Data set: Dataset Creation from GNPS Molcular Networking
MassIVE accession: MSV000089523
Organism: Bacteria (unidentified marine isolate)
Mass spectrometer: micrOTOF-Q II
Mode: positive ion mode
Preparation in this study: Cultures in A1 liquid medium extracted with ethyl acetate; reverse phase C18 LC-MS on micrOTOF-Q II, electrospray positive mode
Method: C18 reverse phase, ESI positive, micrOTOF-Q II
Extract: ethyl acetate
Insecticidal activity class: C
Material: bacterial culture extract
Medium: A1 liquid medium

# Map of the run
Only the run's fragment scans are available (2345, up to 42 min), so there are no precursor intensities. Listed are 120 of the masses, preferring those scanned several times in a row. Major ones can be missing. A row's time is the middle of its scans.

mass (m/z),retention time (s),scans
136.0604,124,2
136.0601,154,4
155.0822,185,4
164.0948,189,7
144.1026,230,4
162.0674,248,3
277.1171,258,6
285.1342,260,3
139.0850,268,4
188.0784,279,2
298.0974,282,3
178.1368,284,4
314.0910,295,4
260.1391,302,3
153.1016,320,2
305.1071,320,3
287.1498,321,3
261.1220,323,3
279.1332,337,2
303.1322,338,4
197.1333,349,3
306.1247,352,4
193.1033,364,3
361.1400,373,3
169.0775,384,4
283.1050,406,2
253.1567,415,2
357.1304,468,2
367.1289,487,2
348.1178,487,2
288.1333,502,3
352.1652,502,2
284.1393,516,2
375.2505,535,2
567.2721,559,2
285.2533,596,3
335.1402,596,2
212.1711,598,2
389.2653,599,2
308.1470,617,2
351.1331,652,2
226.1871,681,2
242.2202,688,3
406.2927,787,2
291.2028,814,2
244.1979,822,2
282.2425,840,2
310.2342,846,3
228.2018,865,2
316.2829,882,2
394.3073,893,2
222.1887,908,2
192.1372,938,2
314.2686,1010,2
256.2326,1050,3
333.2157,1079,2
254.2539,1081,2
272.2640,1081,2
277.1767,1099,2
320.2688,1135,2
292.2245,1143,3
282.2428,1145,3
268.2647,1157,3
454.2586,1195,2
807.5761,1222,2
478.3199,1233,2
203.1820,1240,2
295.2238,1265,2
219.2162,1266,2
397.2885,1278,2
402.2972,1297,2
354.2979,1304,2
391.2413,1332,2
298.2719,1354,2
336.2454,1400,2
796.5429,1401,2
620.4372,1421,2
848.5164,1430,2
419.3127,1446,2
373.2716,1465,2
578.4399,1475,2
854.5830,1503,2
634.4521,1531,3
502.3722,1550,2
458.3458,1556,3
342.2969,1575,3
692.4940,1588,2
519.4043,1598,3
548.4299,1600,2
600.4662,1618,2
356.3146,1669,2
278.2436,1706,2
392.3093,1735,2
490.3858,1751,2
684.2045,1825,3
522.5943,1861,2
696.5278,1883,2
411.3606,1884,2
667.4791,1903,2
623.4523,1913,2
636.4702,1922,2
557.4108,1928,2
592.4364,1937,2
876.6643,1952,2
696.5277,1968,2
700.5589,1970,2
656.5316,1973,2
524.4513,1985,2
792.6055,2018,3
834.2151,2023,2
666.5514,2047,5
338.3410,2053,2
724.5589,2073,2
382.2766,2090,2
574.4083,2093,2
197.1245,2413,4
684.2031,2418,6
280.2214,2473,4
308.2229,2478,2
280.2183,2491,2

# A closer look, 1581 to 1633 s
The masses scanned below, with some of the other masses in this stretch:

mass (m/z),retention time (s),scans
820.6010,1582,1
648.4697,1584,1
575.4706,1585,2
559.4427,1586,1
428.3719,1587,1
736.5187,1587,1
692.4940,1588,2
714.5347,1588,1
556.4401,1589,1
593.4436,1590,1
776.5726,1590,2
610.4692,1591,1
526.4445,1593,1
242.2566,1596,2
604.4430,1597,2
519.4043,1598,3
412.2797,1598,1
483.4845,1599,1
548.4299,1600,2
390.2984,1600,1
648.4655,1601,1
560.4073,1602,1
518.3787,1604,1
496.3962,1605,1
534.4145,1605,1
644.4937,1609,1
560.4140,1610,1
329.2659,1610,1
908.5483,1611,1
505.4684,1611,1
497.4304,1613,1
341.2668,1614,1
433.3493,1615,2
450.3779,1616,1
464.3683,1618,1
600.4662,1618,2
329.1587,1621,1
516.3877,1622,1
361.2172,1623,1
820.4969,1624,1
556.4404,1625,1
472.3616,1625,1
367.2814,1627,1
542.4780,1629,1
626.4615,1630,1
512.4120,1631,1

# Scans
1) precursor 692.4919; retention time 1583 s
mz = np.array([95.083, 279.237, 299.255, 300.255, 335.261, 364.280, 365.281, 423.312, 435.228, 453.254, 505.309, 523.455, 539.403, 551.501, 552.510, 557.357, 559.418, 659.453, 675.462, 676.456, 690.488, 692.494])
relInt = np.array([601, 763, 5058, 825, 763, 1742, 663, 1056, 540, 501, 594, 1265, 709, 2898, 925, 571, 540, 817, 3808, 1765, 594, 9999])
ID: Best ion formula, uncertain: C36H70NO11+. This scan alone may not settle the call.
Peak assignments:
- 299.255 C18H35O3+
- 300.255 C17H34NO3+
- 551.501 C35H67O4+
- 559.418 C31H59O8+
- 675.462 C36H67O11+ loss of NH3
- 676.456 C35H66NO11+ loss of CH4

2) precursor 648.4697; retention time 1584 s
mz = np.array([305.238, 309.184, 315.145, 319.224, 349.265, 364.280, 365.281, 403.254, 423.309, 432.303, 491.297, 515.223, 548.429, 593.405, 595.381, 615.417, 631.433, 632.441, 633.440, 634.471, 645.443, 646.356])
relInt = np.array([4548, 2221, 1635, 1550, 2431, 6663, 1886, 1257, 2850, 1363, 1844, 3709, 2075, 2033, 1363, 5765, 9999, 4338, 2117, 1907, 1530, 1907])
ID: Best ion formula, uncertain: C34H66NO10+. This scan alone may not settle the call.

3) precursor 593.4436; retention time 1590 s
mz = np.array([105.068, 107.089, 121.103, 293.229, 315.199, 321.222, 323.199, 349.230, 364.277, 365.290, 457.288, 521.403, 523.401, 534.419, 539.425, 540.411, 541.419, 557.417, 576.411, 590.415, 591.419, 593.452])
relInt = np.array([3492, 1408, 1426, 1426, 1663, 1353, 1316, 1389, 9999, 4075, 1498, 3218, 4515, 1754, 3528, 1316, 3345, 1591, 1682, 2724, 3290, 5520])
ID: Best ion formula, uncertain: C35H61O7+. Another ion of the same compound would help confirm this.
Peak assignments:
- 105.068 C8H9+
- 293.229 C15H33O5+
- 323.199 C22H27O2+
- 365.290 C19H41O6+
- 523.401 C31H55O6+ loss of C4H6O
- 539.425 C32H59O6+ loss of C3H2O
- 557.417 C35H57O5+ loss of 2 H2O

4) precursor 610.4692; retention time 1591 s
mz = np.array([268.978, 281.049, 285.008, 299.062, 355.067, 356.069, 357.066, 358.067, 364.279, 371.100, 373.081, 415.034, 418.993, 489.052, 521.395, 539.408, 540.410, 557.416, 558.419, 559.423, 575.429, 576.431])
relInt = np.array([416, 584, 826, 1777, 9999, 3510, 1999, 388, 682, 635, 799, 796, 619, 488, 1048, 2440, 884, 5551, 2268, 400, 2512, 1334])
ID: Best ion formula, uncertain: C35H64NO7+. Some main peaks are unassigned, so the spectrum may be mixed.

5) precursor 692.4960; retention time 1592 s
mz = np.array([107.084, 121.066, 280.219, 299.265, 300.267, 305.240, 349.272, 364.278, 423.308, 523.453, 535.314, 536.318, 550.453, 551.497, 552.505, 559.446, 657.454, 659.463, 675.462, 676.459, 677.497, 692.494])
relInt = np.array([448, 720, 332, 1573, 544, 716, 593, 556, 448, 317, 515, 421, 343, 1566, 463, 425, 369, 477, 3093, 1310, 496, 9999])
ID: Best ion formula, uncertain: C36H70NO11+. This scan alone may not settle the call.
Peak assignments:
- 107.084 C8H11+
- 121.066 C8H9O+
- 349.272 C22H37O3+
- 535.314 C26H47O11+
- 551.497 C35H67O4+
- 657.454 C36H65O10+ loss of H2O + NH3
- 675.462 C36H67O11+ loss of NH3
- 676.459 C35H66NO11+ loss of CH4
- 692.494 C36H70NO11+ precursor

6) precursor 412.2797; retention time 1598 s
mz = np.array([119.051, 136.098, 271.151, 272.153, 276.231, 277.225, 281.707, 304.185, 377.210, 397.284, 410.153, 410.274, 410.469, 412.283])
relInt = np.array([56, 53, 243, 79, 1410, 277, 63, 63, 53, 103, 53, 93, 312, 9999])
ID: Candidate ion formulas, none certain: C21H38N3O5+, score 0.11.

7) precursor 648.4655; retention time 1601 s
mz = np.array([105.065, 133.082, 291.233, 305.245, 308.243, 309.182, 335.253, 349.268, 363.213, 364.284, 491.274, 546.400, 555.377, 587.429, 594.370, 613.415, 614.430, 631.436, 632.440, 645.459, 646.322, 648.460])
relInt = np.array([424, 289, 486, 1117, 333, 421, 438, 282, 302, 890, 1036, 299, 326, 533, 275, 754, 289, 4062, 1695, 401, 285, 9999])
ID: Candidate ion formulas, none certain: C41H62NO5+, score 0.30; C38H63N3NaO4+, score 0.08. Mass differences fit NH3 to 631.436.

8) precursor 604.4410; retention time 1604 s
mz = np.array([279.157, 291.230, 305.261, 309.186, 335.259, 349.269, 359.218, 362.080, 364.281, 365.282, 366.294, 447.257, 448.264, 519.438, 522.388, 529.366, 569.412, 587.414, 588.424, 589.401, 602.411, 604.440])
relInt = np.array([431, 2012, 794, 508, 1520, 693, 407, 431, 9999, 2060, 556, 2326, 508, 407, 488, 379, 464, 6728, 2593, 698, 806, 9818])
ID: Likely formula C32H58O9 ([M+NH4]+, ion C32H62NO9+). This scan alone may not settle the call.
Peak assignments:
- 279.157 C16H23O4+
- 291.230 C19H31O2+
- 366.294 C22H40NO3+
- 447.257 C22H39O9+
- 587.414 C32H59O9+ loss of NH3
- 604.440 C32H62NO9+ precursor

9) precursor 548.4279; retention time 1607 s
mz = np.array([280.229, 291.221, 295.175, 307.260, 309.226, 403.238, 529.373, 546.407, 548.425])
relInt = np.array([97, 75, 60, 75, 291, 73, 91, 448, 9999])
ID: Candidate ion formulas, none certain: C33H58NO5+, score 0.13.

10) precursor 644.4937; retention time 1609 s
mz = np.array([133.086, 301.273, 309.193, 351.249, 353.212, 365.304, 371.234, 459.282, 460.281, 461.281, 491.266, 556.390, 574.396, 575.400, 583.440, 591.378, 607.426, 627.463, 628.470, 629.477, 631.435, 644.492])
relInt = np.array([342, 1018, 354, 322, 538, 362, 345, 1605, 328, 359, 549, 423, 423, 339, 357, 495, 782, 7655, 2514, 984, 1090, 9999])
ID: Likely formula C32H66O11 ([M+NH4]+, ion C32H70NO11+).
Candidates for C32H66O11 [M+NH4]+, with the chance of each:
- CCCCCCCCCCCCOCCOCCOCCOCCOCCOCCOCCOCCOCCOCCO, p=49%
- something else, p=51%
Peak assignments:
- 133.086 C6H13O3+
- 301.273 C18H37O3+
- 351.249 C21H35O4+
- 459.282 C20H43O11+
- 583.440 C30H63O10+ loss of C2H7NO
- 627.463 C32H67O11+ loss of NH3
- 644.492 C32H70NO11+ precursor

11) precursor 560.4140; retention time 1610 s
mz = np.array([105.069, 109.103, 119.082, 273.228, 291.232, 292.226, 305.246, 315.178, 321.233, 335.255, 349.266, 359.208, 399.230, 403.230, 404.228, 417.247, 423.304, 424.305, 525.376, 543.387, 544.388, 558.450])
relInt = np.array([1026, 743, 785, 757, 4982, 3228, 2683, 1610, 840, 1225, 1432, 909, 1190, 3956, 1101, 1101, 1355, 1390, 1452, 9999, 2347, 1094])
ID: The ion is C30H58NO8+.
Peak assignments:
- 105.069 C8H9+
- 291.232 C19H31O2+
- 292.226 C18H30NO2+
- 305.246 C20H33O2+
- 315.178 C16H27O6+
- 359.208 C18H31O7+
- 403.230 C20H35O8+
- 404.228 C19H34NO8+
- 417.247 C21H37O8+
- 525.376 C30H53O7+ loss of H2O + NH3
- 543.387 C30H55O8+ loss of NH3

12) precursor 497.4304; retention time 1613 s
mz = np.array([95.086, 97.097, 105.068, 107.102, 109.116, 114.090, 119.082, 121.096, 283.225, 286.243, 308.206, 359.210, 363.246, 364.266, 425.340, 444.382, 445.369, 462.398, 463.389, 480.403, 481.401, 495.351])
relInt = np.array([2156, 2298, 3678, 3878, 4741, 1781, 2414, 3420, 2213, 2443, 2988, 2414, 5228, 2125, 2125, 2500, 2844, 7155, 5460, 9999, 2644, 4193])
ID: Mass differences fit NH3 to 480.403. Low-mass fragments fit 95.086 C7H11+.

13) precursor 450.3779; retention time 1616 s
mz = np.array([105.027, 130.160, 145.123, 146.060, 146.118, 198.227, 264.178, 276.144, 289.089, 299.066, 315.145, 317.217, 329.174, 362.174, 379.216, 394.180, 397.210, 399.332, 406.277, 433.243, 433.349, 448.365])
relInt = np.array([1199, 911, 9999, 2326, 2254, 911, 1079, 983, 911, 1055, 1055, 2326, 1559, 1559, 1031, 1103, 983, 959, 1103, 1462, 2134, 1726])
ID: Candidate ion formulas, none certain: C24H52NO6+, score 0.48. Mass differences fit NH3 to 433.349. Low-mass fragments fit 130.160 C8H20N+.

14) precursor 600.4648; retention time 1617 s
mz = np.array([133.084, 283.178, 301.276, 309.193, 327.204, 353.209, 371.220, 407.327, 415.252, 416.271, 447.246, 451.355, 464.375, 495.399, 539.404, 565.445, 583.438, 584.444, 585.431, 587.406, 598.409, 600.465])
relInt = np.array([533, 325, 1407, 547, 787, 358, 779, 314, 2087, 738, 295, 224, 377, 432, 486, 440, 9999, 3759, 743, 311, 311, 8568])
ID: [M+NH4]+ of C30H62O10; a weak lead is Polidocanol, CCCCCCCCCCCCOCCOCCOCCOCCOCCOCCOCCOCCOCCO or something close to it. This scan alone may not settle the call.
Peak assignments:
- 133.084 C6H13O3+
- 415.252 C18H39O10+
- 583.438 C30H63O10+ loss of NH3
- 600.465 C30H66NO10+ precursor

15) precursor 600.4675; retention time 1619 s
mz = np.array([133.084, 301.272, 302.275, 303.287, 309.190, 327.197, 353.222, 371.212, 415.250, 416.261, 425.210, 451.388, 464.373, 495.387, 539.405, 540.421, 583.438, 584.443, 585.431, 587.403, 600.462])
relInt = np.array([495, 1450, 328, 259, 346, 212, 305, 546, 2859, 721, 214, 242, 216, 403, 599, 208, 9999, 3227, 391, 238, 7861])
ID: [M+NH4]+ of C30H62O10; a weak lead is Polidocanol, CCCCCCCCCCCCOCCOCCOCCOCCOCCOCCOCCOCCOCCO or something close to it. This scan alone may not settle the call.
Peak assignments:
- 133.084 C6H13O3+
- 301.272 C18H37O3+
- 415.250 C18H39O10+
- 495.387 C26H55O8+
- 583.438 C30H63O10+ loss of NH3
- 600.462 C30H66NO10+ precursor

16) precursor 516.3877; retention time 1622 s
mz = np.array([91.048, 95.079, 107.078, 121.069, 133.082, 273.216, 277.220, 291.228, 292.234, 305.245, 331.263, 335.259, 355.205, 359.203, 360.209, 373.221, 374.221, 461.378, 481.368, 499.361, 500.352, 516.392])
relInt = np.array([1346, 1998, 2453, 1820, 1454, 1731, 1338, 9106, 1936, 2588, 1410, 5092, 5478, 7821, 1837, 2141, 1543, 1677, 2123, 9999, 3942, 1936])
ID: Best ion formula, uncertain: C28H54NO7+. Some main peaks are unassigned, so the spectrum may be mixed.

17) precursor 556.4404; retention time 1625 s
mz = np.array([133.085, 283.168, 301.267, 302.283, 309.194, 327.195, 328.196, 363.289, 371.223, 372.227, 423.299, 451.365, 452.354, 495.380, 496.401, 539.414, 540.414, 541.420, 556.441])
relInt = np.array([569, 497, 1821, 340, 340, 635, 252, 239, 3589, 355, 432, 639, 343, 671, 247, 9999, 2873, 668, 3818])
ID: The ion is C28H62NO9+. Class: Organooxygen compounds.
Peak assignments:
- 133.085 C6H13O3+
- 371.223 C16H35O9+
- 451.365 C24H51O7+
- 539.414 C28H59O9+ loss of NH3
- 540.414 C27H58NO9+ loss of CH4
- 556.441 C28H62NO9+ precursor

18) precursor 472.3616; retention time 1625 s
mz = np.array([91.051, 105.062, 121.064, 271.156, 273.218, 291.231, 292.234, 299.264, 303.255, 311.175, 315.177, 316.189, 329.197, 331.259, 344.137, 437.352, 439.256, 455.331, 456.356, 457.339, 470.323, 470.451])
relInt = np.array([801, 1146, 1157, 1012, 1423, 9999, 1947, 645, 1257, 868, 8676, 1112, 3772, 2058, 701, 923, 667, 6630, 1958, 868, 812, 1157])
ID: Best ion formula, uncertain: C26H50NO6+. This scan alone may not settle the call.
Peak assignments:
- 121.064 C8H9O+
- 303.255 C17H35O4+
- 315.177 C16H27O6+
- 329.197 C17H29O6+
- 455.331 C26H47O6+ loss of NH3

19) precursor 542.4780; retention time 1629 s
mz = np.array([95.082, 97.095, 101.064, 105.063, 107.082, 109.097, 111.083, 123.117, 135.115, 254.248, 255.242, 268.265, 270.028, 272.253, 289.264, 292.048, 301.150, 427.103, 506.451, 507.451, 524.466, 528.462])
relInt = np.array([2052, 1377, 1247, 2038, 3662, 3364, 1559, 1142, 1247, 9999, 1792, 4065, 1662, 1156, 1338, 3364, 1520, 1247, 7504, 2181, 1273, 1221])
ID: Best ion formula, uncertain: C32H64NO5+.

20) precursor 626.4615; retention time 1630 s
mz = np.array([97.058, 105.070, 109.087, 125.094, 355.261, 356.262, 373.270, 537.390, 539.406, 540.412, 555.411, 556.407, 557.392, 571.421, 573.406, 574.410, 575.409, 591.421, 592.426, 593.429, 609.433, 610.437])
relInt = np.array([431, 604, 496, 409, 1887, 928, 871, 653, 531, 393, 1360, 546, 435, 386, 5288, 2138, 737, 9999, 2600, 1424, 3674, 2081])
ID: Candidate ion formulas, none certain: C42H60NO3+, score 0.16. Mass differences fit NH3 to 609.433, H2O + NH3 to 591.421. Low-mass fragments fit 105.070 C8H9+.

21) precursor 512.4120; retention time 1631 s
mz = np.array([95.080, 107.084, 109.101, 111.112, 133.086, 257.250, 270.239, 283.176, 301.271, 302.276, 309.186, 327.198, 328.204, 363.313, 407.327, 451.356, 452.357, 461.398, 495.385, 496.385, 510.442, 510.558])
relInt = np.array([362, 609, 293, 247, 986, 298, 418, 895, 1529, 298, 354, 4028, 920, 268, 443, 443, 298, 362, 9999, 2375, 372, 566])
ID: [M+NH4]+ of C26H54O8; a weak lead is Dodecylheptaglycol, CCCCCCCCCCCCOCCOCCOCCOCCOCCOCCOCCO or something close to it. Class: Organooxygen compounds.
Peak assignments:
- 107.084 C8H11+
- 133.086 C6H13O3+
- 270.239 C16H32NO2+
- 283.176 C12H27O7+
- 327.198 C14H31O8+
- 451.356 C24H51O7+ loss of C2H7NO
- 495.385 C26H55O8+ loss of NH3

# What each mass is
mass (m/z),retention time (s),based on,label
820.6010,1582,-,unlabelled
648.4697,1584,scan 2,tentatively C34H66NO10+
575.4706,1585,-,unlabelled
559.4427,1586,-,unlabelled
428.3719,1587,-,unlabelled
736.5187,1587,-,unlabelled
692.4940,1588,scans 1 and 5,tentatively C36H70NO11+
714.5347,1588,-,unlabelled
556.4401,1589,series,"probably a PEG-type polymer or detergent, one of a series 44.026 Da apart in neutral mass"
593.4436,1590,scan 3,tentatively C35H61O7+
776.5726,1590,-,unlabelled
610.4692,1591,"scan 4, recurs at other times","tentatively C35H64NO7+ (the spectrum may be mixed) (perhaps background, or a peak's tail)"
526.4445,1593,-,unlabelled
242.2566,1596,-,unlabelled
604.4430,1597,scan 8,probably C32H58O9 [M+NH4]+
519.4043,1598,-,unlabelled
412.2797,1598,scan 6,unlabelled
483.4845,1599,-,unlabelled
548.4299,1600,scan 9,unlabelled
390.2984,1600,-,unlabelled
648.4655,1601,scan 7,unlabelled
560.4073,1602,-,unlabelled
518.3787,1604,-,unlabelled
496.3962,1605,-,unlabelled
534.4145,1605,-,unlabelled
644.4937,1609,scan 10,"probably C32H66O11 [M+NH4]+, in a PEG-type series, so probably a contaminant"
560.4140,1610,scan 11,C30H58NO8+
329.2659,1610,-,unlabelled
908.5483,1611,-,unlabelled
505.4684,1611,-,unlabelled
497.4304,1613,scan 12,unlabelled
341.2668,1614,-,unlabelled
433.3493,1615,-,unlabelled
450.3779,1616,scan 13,unlabelled
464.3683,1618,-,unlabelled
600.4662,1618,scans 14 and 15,"tentatively Polidocanol or an isomer, C30H62O10 [M+NH4]+, usually a lab contaminant"
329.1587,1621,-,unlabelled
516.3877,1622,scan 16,tentatively C28H54NO7+ (the spectrum may be mixed)
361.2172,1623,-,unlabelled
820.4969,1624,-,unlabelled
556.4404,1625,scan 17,C28H62NO9+
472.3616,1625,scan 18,tentatively C26H50NO6+
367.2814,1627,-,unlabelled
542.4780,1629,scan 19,tentatively C32H64NO5+
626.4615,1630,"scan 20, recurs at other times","unlabelled (perhaps background, or a peak's tail)"
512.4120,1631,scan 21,"tentatively Dodecylheptaglycol or an isomer, C26H54O8 [M+NH4]+, usually a lab contaminant"